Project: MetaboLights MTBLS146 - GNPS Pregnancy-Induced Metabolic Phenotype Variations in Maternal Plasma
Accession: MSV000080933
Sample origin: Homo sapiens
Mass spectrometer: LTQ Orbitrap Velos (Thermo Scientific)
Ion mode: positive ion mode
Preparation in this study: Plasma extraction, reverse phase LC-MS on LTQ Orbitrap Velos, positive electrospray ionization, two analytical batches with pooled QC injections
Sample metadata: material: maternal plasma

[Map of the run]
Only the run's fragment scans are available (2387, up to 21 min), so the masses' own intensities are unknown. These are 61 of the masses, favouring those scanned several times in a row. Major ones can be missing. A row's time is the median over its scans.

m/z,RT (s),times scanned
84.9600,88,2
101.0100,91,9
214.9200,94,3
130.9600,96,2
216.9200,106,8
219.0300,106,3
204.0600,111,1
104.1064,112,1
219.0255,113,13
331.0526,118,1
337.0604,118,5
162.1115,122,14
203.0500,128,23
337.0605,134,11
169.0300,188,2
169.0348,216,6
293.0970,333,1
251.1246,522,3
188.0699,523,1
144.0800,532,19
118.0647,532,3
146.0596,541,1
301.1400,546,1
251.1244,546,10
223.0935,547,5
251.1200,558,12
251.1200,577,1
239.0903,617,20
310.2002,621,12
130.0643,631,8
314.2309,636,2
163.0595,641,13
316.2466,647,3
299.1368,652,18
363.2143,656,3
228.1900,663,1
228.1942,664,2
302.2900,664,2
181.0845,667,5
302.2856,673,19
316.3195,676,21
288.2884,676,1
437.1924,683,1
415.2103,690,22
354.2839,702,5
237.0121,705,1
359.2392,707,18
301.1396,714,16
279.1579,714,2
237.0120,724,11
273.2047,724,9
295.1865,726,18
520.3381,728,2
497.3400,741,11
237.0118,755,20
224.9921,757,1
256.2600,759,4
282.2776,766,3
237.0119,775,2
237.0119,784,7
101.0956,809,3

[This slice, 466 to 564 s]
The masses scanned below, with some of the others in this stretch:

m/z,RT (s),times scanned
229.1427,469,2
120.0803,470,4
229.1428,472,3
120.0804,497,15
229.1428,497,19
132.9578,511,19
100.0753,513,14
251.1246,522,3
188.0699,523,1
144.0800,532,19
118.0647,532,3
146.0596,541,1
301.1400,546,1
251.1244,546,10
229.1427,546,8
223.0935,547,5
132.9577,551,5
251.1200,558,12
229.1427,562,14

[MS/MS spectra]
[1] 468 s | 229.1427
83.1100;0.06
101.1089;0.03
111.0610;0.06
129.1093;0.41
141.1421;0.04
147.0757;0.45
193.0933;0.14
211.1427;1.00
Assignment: Ion formula probably C12H21O4+. A better scan would help confirm this. Some main peaks are unassigned, so the spectrum may be mixed.

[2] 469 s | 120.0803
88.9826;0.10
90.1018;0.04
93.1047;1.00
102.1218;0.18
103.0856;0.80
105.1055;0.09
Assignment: Composition C8H10N+; not identified further. A better scan would help confirm this. Some main peaks are unassigned, so the spectrum may be mixed.

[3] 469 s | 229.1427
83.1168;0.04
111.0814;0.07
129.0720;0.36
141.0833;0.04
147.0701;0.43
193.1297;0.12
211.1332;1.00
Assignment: C12H21O4+; most likely C12H20O4 as [M+H]+. No structure assigned. Estimated probability 0.72.
Fragment ions: 211.1332 C12H19O3+ (H2O lost); 111.0814 C7H11O+ (C5H10O3 lost)

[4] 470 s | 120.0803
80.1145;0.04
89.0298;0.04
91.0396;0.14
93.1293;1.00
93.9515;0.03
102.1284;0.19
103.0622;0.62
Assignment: Ion formula probably C8H10N+. A better scan would help confirm this. Some main peaks are unassigned, so the spectrum may be mixed.

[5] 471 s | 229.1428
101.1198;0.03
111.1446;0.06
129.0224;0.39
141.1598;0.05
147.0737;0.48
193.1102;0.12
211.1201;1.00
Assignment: Ion formula probably C12H21O4+. A better scan would help confirm this. Some main peaks are unassigned, so the spectrum may be mixed.

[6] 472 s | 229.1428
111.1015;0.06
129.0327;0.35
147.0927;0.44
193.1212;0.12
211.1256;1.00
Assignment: Ion formula probably C12H21O4+. A better scan would help confirm this. Some main peaks are unassigned, so the spectrum may be mixed.

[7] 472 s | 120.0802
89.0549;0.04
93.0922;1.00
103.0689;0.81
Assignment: Ion formula probably C8H10N+. A better scan would help confirm this. Some main peaks are unassigned, so the spectrum may be mixed.

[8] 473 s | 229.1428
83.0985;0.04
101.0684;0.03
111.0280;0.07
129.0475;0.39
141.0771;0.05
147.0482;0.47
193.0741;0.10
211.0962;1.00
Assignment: Ion formula probably C12H21O4+. A better scan would help confirm this. Some main peaks are unassigned, so the spectrum may be mixed.

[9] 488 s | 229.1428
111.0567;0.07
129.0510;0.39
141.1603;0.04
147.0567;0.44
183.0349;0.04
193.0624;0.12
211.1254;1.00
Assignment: Ion formula probably C12H21O4+. A better scan would help confirm this. Some main peaks are unassigned, so the spectrum may be mixed.

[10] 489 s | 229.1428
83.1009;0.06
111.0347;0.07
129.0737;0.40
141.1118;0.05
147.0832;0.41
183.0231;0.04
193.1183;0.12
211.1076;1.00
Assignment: Composition C12H21O4+; not identified further. A better scan would help confirm this. Some main peaks are unassigned, so the spectrum may be mixed.

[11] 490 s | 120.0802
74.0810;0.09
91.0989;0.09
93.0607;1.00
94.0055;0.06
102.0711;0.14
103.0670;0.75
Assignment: Ion formula probably C8H10N+. A better scan would help confirm this. Some main peaks are unassigned, so the spectrum may be mixed.

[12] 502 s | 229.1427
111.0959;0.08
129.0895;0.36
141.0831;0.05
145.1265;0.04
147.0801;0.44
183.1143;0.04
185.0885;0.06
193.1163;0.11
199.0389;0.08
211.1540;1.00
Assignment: Ion formula probably C12H21O4+. A better scan would help confirm this. Some main peaks are unassigned, so the spectrum may be mixed.

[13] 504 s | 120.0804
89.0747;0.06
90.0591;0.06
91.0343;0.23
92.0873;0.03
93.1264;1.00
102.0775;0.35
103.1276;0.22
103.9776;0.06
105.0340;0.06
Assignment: Ion formula probably C8H10N+. A better scan would help confirm this. Some main peaks are unassigned, so the spectrum may be mixed.

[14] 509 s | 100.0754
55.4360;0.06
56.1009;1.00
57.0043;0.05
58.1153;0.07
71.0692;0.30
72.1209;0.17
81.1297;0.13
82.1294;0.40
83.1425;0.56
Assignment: Ion formula probably C5H10NO+. Some main peaks are unassigned, so the spectrum may be mixed.

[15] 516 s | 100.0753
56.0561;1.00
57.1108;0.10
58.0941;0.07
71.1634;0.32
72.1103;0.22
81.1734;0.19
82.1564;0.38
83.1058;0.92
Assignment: Composition C5H10NO+; not identified further. A better scan would help confirm this. Some main peaks are unassigned, so the spectrum may be mixed.

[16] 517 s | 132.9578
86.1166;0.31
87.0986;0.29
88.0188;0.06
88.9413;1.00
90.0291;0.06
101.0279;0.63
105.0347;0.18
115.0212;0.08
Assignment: Reads as inorganic or metal-containing ion. A better scan would help confirm this. Estimated probability 0.62.

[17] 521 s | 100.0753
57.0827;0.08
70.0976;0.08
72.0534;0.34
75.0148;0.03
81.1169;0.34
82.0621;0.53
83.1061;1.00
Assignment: Composition C5H10NO+; not identified further. A better scan would help confirm this. Some main peaks are unassigned, so the spectrum may be mixed.

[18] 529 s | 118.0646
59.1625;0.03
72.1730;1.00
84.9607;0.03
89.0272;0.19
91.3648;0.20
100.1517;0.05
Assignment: Ion formula probably C8H8N+. A better scan would help confirm this. Some main peaks are unassigned, so the spectrum may be mixed.

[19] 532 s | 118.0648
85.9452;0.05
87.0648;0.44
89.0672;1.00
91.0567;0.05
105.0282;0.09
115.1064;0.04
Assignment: Ion formula probably C8H8N+. A better scan would help confirm this. Some main peaks are unassigned, so the spectrum may be mixed.

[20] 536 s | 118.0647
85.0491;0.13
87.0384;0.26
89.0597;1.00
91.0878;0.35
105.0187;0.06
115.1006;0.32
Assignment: Ion formula probably C8H8N+. A better scan would help confirm this. Some main peaks are unassigned, so the spectrum may be mixed.

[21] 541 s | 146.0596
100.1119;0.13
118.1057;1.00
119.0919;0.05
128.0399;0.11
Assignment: Ion formula probably C9H8NO+. A better scan would help confirm this. Some main peaks are unassigned, so the spectrum may be mixed.

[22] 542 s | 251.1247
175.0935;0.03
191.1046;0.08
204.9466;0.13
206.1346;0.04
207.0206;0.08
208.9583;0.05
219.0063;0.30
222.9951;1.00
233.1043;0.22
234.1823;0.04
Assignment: Ion formula probably C12H20NaO4+. This ion alone may not settle the call. Some main peaks are unassigned, so the spectrum may be mixed.

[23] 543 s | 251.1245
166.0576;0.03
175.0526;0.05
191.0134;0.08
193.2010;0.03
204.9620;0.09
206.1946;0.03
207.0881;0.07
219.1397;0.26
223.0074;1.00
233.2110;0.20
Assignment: Composition C12H20NaO4+; not identified further. This ion alone may not settle the call. Some main peaks are unassigned, so the spectrum may be mixed.

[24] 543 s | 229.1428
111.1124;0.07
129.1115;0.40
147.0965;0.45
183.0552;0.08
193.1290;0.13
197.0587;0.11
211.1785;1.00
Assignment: Composition C12H21O4+; not identified further. A better scan would help confirm this. Some main peaks are unassigned, so the spectrum may be mixed.

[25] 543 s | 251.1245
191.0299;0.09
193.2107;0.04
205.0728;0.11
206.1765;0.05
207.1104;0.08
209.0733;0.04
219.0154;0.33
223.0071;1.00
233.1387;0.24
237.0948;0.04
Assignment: Ion formula probably C12H20NaO4+. This ion alone may not settle the call. Some main peaks are unassigned, so the spectrum may be mixed.

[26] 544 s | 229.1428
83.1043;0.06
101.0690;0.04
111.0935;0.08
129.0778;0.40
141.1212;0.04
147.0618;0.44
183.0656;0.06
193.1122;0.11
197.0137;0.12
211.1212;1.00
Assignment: Ion formula probably C12H21O4+. A better scan would help confirm this. Some main peaks are unassigned, so the spectrum may be mixed.

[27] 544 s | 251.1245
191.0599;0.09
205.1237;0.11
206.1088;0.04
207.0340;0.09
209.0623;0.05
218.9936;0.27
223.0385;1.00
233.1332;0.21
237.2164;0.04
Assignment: Ion formula probably C12H20NaO4+. This ion alone may not settle the call. Some main peaks are unassigned, so the spectrum may be mixed.

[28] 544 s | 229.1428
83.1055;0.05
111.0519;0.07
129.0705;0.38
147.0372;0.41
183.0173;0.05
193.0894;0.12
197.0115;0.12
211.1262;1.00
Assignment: Ion formula probably C12H21O4+. A better scan would help confirm this. Some main peaks are unassigned, so the spectrum may be mixed.

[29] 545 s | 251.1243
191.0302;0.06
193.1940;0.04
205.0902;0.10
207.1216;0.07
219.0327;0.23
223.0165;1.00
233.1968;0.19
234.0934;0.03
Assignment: Ion formula probably C12H20NaO4+. This ion alone may not settle the call. Some main peaks are unassigned, so the spectrum may be mixed.

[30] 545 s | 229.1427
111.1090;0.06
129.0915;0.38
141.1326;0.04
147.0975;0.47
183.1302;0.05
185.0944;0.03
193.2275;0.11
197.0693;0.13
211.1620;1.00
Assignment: Ion formula probably C12H21O4+. A better scan would help confirm this. Some main peaks are unassigned, so the spectrum may be mixed.

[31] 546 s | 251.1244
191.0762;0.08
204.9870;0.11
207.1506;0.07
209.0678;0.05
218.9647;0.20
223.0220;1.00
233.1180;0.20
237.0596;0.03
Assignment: Composition C12H20NaO4+; not identified further. This ion alone may not settle the call. Some main peaks are unassigned, so the spectrum may be mixed.

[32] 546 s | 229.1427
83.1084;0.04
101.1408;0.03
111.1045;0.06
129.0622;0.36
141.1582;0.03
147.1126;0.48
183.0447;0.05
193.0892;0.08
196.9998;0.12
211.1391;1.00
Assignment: Composition C12H21O4+; not identified further. A better scan would help confirm this. Some main peaks are unassigned, so the spectrum may be mixed.

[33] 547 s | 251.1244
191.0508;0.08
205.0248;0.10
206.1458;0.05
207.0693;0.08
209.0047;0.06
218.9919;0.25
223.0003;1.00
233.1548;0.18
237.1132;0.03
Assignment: Ion formula probably C12H20NaO4+. This ion alone may not settle the call. Some main peaks are unassigned, so the spectrum may be mixed.

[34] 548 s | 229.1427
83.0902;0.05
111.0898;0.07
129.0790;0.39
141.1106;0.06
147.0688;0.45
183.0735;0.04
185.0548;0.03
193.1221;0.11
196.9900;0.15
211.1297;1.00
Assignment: Ion formula probably C12H21O4+. A better scan would help confirm this.

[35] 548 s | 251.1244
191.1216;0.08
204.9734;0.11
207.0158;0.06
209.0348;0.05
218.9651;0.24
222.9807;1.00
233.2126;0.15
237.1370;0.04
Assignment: Ion formula probably C12H20NaO4+. This ion alone may not settle the call. Some main peaks are unassigned, so the spectrum may be mixed.

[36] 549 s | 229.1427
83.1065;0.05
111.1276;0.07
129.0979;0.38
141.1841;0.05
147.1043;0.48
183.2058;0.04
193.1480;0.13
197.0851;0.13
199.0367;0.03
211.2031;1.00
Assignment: Ion formula probably C12H21O4+. A better scan would help confirm this. Some main peaks are unassigned, so the spectrum may be mixed.

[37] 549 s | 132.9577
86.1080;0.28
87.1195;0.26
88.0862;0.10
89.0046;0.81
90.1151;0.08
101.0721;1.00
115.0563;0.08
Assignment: Reads as inorganic or metal-containing ion. A better scan would help confirm this. Estimated probability 0.72.

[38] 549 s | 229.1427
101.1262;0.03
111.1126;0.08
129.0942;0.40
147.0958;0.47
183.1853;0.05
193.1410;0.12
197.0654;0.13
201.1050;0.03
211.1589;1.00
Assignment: Ion formula probably C12H21O4+. A better scan would help confirm this. Some main peaks are unassigned, so the spectrum may be mixed.

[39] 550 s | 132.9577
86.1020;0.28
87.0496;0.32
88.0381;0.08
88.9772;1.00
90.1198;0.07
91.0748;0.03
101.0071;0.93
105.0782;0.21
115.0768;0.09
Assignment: Reads as inorganic or metal-containing ion. A better scan would help confirm this. Estimated probability 0.76.

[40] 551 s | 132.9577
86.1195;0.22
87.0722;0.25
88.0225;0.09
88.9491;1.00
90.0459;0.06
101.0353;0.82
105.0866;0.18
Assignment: Reads as inorganic or metal-containing ion. A better scan would help confirm this. Estimated probability 0.78.

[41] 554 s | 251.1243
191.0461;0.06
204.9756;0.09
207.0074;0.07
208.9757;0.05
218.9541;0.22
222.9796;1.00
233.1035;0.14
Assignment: Ion formula probably C12H20NaO4+. This ion alone may not settle the call. Some main peaks are unassigned, so the spectrum may be mixed.

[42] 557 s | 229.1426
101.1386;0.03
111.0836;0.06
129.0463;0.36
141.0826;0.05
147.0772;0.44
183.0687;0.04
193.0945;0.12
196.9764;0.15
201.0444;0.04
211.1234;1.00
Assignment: Ion formula probably C12H21O4+. A better scan would help confirm this. Some main peaks are unassigned, so the spectrum may be mixed.

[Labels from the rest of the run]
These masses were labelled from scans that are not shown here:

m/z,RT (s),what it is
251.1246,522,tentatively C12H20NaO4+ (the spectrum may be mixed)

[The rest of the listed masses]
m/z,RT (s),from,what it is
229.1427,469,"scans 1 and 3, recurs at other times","probably C12H20O4 [M+H]+ (perhaps background, or a peak's tail)"
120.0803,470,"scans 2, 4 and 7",probably C8H10N+ (the spectrum may be mixed)
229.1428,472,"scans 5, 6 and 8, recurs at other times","tentatively C12H21O4+ (the spectrum may be mixed) (perhaps background, or a peak's tail)"
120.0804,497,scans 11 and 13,tentatively C8H10N+ (the spectrum may be mixed)
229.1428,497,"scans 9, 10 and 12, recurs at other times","tentatively C12H21O4+ (the spectrum may be mixed) (perhaps background, or a peak's tail)"
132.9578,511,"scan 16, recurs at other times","probably an inorganic or metal-containing ion (perhaps background, or a peak's tail)"
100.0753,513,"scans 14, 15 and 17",tentatively C5H10NO+ (the spectrum may be mixed)
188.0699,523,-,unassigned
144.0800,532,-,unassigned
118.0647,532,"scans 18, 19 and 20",tentatively C8H8N+ (the spectrum may be mixed)
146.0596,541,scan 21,tentatively C9H8NO+ (the spectrum may be mixed)
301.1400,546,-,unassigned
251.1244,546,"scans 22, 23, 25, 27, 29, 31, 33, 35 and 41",tentatively C12H20NaO4+ (the spectrum may be mixed)
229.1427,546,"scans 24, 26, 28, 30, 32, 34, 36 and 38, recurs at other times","probably C12H21O4+ (the spectrum may be mixed) (perhaps background, or a peak's tail)"
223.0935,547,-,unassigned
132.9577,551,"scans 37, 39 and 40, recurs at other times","probably an inorganic or metal-containing ion (perhaps background, or a peak's tail)"
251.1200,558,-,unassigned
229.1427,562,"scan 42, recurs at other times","tentatively C12H21O4+ (the spectrum may be mixed) (perhaps background, or a peak's tail)"